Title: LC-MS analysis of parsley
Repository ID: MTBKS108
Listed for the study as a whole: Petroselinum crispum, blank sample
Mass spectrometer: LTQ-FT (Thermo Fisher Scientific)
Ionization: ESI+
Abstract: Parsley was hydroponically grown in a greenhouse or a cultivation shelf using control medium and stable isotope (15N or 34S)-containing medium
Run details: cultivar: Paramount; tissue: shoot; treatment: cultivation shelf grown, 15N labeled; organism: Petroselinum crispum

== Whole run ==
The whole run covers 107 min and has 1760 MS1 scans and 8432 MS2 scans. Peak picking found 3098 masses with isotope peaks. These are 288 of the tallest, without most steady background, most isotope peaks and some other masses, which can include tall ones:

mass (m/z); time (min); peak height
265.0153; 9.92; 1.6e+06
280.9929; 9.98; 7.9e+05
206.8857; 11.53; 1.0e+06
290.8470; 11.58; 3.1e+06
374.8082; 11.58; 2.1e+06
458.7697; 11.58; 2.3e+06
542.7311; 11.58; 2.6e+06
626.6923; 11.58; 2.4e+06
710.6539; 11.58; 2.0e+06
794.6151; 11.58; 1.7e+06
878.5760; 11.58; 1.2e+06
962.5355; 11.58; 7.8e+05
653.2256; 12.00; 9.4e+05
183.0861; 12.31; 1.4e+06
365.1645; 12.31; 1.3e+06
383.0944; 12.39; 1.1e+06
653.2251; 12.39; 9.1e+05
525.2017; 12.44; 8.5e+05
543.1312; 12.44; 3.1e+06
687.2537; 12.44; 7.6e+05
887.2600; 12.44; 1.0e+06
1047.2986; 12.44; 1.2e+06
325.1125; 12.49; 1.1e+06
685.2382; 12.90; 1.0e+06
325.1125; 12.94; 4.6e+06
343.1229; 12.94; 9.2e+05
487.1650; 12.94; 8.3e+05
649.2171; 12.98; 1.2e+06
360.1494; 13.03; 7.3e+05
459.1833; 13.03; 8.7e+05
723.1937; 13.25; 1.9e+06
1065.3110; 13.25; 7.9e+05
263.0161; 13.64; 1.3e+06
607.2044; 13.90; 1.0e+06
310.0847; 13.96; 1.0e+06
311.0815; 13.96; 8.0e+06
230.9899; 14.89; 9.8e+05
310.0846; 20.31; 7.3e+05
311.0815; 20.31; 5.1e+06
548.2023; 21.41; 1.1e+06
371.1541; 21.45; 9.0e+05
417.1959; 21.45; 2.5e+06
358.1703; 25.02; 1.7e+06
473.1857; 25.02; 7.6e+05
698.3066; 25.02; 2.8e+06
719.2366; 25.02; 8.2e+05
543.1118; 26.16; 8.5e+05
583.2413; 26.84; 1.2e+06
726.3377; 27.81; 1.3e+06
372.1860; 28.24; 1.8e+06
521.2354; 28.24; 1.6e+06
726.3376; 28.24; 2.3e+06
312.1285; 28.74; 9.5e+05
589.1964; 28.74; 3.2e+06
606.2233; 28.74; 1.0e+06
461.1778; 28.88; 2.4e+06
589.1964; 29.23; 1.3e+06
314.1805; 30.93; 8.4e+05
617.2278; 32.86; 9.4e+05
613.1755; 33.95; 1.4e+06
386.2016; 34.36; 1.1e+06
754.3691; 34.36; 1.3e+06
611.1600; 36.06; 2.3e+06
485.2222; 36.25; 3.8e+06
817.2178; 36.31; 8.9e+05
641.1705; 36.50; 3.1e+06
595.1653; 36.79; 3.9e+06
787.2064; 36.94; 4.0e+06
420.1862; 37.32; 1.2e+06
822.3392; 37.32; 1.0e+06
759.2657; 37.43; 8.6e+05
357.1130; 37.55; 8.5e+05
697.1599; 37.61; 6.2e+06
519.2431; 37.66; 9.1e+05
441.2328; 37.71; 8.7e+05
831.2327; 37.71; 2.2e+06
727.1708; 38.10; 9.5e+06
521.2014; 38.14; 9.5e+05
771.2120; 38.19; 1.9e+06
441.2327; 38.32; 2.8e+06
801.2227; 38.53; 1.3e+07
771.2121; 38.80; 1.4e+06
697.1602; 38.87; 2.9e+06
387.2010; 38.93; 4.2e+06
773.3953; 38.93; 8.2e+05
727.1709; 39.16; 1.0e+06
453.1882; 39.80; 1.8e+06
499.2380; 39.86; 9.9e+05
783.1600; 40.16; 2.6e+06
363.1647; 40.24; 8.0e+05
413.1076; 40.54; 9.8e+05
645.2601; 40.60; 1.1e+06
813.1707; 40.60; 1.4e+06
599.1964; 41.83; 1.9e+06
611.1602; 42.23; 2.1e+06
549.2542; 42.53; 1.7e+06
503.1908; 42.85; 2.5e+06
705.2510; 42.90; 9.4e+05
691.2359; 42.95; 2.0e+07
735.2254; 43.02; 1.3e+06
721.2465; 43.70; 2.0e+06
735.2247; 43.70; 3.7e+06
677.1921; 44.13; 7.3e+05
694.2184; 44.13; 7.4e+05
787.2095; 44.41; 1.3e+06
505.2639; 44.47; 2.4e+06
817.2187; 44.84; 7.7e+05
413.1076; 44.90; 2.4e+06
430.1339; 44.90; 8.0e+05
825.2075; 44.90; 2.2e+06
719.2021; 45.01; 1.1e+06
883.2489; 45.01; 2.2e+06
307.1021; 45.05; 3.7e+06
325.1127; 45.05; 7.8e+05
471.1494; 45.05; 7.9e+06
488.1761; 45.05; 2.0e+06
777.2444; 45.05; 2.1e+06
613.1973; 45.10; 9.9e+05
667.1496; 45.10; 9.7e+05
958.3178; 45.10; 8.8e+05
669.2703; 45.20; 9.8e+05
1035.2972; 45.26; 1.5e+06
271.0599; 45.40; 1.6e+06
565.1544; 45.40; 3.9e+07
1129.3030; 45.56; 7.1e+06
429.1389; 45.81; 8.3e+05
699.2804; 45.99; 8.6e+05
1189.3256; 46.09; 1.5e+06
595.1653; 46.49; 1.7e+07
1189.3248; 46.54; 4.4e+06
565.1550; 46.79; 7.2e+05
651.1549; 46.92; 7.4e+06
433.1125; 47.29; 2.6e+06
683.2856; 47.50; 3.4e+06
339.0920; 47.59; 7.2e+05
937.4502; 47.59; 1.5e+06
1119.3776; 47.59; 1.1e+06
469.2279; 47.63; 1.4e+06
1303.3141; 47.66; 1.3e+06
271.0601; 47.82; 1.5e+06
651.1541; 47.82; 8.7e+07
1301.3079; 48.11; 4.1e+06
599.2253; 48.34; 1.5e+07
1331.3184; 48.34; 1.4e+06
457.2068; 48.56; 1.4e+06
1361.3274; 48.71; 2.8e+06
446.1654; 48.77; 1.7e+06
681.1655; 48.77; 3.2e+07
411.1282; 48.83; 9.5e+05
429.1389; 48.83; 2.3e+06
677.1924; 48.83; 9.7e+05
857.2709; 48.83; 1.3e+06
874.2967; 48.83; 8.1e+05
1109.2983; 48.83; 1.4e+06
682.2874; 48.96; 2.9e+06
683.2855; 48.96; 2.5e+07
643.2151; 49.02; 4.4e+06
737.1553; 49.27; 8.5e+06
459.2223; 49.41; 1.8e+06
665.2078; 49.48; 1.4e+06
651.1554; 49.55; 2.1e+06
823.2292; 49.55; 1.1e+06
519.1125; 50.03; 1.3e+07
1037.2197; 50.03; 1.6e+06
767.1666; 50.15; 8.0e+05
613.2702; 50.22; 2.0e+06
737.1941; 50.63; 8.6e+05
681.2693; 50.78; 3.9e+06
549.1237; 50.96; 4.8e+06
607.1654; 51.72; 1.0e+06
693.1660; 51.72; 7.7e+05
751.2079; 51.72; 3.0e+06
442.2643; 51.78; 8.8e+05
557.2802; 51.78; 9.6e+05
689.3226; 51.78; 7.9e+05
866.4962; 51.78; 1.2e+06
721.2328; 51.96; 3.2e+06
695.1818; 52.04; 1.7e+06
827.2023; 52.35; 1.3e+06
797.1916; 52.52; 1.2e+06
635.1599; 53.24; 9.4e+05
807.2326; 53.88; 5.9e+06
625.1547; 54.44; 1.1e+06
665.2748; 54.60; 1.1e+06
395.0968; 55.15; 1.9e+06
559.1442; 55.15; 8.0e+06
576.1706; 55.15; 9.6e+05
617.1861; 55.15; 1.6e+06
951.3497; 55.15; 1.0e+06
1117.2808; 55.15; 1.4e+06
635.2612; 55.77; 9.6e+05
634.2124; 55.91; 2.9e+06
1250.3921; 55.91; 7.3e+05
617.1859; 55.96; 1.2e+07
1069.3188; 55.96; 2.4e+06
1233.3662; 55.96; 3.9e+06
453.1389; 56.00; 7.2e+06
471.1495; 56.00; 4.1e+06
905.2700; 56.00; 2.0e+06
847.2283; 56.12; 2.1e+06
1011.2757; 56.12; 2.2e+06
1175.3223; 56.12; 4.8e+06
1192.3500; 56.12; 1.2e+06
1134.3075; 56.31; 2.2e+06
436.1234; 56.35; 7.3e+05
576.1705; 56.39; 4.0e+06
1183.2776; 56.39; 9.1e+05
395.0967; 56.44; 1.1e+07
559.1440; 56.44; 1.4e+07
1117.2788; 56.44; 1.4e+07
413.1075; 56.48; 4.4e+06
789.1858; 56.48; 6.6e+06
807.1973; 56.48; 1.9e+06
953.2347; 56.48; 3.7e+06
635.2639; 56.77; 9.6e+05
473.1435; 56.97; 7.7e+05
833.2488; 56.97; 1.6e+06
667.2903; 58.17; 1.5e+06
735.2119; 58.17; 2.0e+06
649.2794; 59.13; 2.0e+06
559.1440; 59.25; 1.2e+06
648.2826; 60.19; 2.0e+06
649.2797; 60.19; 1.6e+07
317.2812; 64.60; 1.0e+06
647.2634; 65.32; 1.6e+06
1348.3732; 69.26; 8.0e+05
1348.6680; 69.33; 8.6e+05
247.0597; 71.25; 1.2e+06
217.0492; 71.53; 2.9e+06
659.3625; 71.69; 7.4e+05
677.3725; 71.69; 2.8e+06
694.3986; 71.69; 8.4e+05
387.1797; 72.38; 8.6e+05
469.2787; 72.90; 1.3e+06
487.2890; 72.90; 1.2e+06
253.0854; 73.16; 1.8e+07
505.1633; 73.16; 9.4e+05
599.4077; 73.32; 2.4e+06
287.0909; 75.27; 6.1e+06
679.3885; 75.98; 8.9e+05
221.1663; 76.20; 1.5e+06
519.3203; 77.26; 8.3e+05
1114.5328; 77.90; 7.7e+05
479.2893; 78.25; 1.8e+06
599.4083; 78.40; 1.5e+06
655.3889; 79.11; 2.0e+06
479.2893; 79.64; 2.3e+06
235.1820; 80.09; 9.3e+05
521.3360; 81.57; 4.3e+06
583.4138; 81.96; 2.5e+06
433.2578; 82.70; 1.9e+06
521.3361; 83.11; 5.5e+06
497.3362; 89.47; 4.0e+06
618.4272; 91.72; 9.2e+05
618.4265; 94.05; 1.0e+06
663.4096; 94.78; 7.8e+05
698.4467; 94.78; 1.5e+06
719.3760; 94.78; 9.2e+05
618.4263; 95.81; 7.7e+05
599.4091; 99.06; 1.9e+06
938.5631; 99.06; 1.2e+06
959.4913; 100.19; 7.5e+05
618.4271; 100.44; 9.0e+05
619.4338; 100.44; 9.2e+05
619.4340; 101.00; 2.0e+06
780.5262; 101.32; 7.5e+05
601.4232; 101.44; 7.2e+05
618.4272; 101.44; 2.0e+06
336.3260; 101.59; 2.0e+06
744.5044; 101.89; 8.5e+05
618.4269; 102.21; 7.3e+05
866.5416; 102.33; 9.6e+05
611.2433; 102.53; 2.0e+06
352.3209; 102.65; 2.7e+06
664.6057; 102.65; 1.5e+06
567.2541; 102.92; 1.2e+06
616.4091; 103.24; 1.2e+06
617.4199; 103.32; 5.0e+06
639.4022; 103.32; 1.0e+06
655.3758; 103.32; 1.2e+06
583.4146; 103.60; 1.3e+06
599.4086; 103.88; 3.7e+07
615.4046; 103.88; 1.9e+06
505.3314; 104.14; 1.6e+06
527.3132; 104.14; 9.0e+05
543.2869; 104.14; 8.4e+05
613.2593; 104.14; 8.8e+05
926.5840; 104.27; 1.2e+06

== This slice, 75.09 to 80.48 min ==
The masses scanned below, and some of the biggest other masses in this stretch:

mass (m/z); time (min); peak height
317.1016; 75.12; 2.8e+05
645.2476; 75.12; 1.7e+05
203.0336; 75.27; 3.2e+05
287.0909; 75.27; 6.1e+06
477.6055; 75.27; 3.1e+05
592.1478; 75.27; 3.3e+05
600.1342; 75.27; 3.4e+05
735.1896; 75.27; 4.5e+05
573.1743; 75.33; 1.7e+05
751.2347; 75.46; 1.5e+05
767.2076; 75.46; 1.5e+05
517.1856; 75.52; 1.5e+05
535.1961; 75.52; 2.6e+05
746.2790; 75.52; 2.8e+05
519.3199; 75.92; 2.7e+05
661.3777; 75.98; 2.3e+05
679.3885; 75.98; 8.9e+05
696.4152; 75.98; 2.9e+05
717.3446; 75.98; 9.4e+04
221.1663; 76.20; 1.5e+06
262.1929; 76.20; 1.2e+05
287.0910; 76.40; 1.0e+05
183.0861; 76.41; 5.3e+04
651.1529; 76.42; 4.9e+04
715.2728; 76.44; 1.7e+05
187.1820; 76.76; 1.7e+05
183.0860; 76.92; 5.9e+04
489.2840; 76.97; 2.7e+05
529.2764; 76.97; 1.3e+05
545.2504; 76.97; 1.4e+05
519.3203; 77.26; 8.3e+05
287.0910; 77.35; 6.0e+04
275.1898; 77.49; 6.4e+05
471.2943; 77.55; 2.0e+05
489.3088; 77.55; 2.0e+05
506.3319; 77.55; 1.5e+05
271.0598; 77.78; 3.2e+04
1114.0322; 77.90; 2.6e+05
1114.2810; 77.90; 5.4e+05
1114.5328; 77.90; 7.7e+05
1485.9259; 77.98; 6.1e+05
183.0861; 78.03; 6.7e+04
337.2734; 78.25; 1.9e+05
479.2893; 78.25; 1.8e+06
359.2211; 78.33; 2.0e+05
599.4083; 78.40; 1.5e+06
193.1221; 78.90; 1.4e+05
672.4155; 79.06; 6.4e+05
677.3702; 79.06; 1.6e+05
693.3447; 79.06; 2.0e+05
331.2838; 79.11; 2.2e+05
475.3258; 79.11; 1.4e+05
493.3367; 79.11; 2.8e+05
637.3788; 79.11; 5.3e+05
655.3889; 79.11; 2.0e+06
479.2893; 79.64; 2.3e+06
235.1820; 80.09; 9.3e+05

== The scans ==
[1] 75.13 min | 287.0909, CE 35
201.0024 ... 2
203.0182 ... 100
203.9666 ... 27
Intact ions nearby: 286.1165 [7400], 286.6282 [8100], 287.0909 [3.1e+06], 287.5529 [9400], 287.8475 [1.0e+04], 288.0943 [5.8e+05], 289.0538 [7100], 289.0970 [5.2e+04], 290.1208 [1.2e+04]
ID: Best ion formula, uncertain: C16H15O5+. This scan alone may not settle the call. Much of the strong signal is not assigned to this ion.

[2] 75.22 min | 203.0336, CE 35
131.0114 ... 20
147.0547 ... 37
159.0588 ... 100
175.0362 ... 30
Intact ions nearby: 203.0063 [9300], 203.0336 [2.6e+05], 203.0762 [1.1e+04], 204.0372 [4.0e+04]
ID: Best ion formula, uncertain: C11H7O4+. May be an in-source fragment. Much of the strong signal is not assigned to this ion.

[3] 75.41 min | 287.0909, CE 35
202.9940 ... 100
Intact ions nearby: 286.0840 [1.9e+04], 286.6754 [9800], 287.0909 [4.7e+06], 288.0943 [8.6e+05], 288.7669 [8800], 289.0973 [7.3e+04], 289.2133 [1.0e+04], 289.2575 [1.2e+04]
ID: Best ion formula, uncertain: C16H15O5+. This scan alone may not settle the call. Much of the strong signal is not assigned to this ion.

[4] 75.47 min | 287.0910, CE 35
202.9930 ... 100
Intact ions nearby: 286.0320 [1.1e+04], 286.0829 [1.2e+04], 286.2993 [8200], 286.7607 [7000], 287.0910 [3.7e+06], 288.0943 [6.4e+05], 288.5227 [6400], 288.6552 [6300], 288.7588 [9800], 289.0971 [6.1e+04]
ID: Best ion formula, uncertain: C16H15O5+. This scan alone may not settle the call. Much of the strong signal is not assigned to this ion.

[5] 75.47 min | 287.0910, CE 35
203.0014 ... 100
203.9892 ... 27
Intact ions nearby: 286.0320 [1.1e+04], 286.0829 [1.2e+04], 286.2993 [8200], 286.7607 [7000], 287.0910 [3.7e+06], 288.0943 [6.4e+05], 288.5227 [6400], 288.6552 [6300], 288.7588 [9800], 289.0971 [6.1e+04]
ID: Best ion formula, uncertain: C16H15O5+. This scan alone may not settle the call. Much of the strong signal is not assigned to this ion.

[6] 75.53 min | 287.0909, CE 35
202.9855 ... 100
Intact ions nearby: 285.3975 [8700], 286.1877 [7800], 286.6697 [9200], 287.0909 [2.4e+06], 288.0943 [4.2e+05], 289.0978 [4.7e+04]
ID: Best ion formula, uncertain: C16H15O5+. This scan alone may not settle the call. Much of the strong signal is not assigned to this ion.

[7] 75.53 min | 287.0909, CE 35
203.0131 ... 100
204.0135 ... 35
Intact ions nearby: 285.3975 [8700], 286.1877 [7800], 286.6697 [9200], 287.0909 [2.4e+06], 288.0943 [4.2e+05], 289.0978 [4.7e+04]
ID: Best ion formula, uncertain: C16H15O5+. Class: Coumarins and derivatives. This scan alone may not settle the call.
Candidates for C16H14O5 [M+H]+, with the chance of each:
- Oxypeucedanin, CC1(C)OC1COc1c2ccoc2cc2oc(=O)ccc12, p=21%
- Pabulenol, C=C(C)C(O)COc1c2ccoc2cc2oc(=O)ccc12, p=4%
- something else, p=75%

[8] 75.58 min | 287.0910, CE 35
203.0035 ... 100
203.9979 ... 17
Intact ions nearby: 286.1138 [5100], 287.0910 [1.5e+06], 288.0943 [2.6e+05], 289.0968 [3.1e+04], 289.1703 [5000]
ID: Best ion formula, uncertain: C16H15O5+. This scan alone may not settle the call. Much of the strong signal is not assigned to this ion.

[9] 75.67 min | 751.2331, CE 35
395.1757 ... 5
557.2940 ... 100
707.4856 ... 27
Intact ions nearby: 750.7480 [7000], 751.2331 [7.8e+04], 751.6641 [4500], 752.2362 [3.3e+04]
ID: Tentative formulas, best first: C33H45NaO16P+, score 0.09.

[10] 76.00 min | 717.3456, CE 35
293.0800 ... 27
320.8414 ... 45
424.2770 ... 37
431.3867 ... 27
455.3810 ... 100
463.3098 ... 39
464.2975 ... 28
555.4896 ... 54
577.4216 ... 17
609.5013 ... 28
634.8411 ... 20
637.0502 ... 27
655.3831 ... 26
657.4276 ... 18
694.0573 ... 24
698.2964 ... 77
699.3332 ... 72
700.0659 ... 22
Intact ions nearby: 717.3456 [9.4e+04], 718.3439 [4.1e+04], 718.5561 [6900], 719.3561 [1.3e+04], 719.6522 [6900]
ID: Best ion formula, uncertain: C36H54NaO13+. Much of the strong signal is not assigned to this ion.

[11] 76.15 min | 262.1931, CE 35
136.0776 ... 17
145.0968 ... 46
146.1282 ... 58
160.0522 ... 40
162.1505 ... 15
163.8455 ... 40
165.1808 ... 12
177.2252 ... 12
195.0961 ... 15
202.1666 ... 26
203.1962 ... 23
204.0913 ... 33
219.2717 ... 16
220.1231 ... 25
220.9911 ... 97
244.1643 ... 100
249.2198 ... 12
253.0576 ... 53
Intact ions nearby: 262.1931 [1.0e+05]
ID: Low-mass fragments fit 146.1282 C6H16N3O+.

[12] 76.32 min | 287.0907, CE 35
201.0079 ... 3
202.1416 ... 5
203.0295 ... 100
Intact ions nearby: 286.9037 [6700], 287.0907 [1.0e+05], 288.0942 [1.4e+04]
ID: Best ion formula, uncertain: C16H15O5+. This scan alone may not settle the call. Much of the strong signal is not assigned to this ion.

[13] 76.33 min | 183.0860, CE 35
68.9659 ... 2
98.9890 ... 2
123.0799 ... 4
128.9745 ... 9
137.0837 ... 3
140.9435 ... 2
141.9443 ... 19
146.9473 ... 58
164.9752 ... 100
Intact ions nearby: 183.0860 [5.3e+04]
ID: Best ion formula, uncertain: C6H15O6+. Much of the strong signal is not assigned to this ion.

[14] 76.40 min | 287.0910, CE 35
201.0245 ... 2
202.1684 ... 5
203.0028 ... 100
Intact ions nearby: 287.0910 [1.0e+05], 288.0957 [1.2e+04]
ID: Best ion formula, uncertain: C16H15O5+. This scan alone may not settle the call. Much of the strong signal is not assigned to this ion.

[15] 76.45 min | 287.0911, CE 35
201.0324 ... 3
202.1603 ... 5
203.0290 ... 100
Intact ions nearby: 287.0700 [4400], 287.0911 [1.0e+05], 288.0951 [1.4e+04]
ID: Best ion formula, uncertain: C16H15O5+. This scan alone may not settle the call. Much of the strong signal is not assigned to this ion.

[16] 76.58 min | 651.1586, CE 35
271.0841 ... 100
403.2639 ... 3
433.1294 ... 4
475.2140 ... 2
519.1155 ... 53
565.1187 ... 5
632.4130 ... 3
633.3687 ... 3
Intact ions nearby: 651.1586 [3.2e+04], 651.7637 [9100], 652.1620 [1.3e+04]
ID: Tentative formulas, best first: C26H35O17S+, score 0.39. Losses from the precursor: C5H8O4 to 519.1155.

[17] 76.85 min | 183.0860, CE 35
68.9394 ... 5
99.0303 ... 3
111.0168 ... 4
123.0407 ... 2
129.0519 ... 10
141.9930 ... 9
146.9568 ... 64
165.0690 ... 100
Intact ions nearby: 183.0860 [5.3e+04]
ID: Best ion formula, uncertain: C6H15O6+. This scan alone may not settle the call. Much of the strong signal is not assigned to this ion.

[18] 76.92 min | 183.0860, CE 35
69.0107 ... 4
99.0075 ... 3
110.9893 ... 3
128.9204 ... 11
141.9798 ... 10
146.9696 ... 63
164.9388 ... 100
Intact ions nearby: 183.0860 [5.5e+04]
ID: Best ion formula, uncertain: C6H15O6+. This scan alone may not settle the call. Much of the strong signal is not assigned to this ion.

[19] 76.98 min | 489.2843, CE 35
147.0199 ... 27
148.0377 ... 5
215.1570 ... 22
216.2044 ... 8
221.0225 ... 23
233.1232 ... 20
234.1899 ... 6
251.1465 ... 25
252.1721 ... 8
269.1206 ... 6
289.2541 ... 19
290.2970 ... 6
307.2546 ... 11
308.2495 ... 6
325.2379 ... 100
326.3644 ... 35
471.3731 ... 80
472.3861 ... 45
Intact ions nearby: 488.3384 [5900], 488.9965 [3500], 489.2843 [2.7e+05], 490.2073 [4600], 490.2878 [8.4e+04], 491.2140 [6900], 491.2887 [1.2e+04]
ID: Best ion formula, uncertain: C28H41O7+. Much of the strong signal is not assigned to this ion.

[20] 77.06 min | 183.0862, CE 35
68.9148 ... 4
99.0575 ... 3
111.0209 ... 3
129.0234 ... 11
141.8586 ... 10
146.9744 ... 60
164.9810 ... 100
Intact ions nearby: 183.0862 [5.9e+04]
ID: Likely inorganic or metal-containing ion.

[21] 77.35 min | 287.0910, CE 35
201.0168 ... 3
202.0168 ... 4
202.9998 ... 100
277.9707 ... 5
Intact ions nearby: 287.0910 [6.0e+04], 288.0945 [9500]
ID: Best ion formula, uncertain: C16H15O5+. This scan alone may not settle the call. Much of the strong signal is not assigned to this ion.

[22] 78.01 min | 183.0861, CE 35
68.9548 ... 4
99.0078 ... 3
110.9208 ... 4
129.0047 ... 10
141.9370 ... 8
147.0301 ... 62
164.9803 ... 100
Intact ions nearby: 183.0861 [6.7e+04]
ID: Best ion formula, uncertain: C6H15O6+. This scan alone may not settle the call. Much of the strong signal is not assigned to this ion.

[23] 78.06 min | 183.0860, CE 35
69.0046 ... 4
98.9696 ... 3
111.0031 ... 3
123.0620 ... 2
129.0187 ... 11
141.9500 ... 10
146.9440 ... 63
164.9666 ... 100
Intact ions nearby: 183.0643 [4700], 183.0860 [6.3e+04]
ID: Best ion formula, uncertain: C6H15O6+. This scan alone may not settle the call. Much of the strong signal is not assigned to this ion.

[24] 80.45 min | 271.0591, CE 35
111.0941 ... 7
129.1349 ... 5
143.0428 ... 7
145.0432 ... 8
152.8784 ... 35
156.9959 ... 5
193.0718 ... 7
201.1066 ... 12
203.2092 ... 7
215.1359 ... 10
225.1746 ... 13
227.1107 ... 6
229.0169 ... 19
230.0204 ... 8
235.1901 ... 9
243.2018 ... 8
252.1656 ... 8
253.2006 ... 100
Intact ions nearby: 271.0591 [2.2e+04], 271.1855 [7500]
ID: Best ion formula, uncertain: C15H11O5+. May be an in-source fragment. Much of the strong signal is not assigned to this ion.

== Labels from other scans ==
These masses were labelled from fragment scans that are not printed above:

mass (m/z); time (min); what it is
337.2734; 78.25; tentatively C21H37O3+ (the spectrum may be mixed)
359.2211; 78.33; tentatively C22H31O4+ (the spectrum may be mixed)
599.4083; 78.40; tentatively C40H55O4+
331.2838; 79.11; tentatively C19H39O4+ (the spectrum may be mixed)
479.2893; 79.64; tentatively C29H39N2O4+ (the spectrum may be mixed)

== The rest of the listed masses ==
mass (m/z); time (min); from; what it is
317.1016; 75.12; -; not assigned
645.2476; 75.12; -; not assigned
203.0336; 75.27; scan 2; tentatively C11H7O4+ (the spectrum may be mixed)
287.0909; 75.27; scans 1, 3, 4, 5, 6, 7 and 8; tentatively C16H15O5+ (the spectrum may be mixed)
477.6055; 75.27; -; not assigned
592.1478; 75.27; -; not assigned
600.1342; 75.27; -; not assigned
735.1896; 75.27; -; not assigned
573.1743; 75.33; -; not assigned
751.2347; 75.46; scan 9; not assigned
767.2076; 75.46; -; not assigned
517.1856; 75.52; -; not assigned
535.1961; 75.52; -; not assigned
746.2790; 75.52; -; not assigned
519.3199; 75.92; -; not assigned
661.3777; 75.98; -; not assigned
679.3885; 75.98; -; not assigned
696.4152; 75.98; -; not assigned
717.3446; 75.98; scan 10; tentatively C36H54NaO13+ (the spectrum may be mixed)
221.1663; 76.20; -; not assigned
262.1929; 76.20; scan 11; not assigned
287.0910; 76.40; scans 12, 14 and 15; tentatively C16H15O5+ (the spectrum may be mixed)
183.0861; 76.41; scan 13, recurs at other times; tentatively C6H15O6+ (the spectrum may be mixed) (perhaps background, or a peak's tail)
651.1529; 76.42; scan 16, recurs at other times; not assigned (perhaps background, or a peak's tail)
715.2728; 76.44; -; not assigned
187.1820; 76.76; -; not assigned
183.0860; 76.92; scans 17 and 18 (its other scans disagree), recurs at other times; tentatively C6H15O6+ (the spectrum may be mixed) (perhaps background, or a peak's tail)
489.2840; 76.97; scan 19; tentatively C28H41O7+ (the spectrum may be mixed)
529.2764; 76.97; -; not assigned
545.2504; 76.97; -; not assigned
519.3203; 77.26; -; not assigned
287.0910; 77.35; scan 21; tentatively C16H15O5+ (the spectrum may be mixed)
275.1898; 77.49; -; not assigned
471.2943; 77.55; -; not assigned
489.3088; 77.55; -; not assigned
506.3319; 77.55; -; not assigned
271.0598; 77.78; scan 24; tentatively C15H11O5+ (the spectrum may be mixed)
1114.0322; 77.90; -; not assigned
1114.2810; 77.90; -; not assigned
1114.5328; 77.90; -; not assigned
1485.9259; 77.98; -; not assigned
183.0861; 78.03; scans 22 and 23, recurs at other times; tentatively C6H15O6+ (the spectrum may be mixed) (perhaps background, or a peak's tail)
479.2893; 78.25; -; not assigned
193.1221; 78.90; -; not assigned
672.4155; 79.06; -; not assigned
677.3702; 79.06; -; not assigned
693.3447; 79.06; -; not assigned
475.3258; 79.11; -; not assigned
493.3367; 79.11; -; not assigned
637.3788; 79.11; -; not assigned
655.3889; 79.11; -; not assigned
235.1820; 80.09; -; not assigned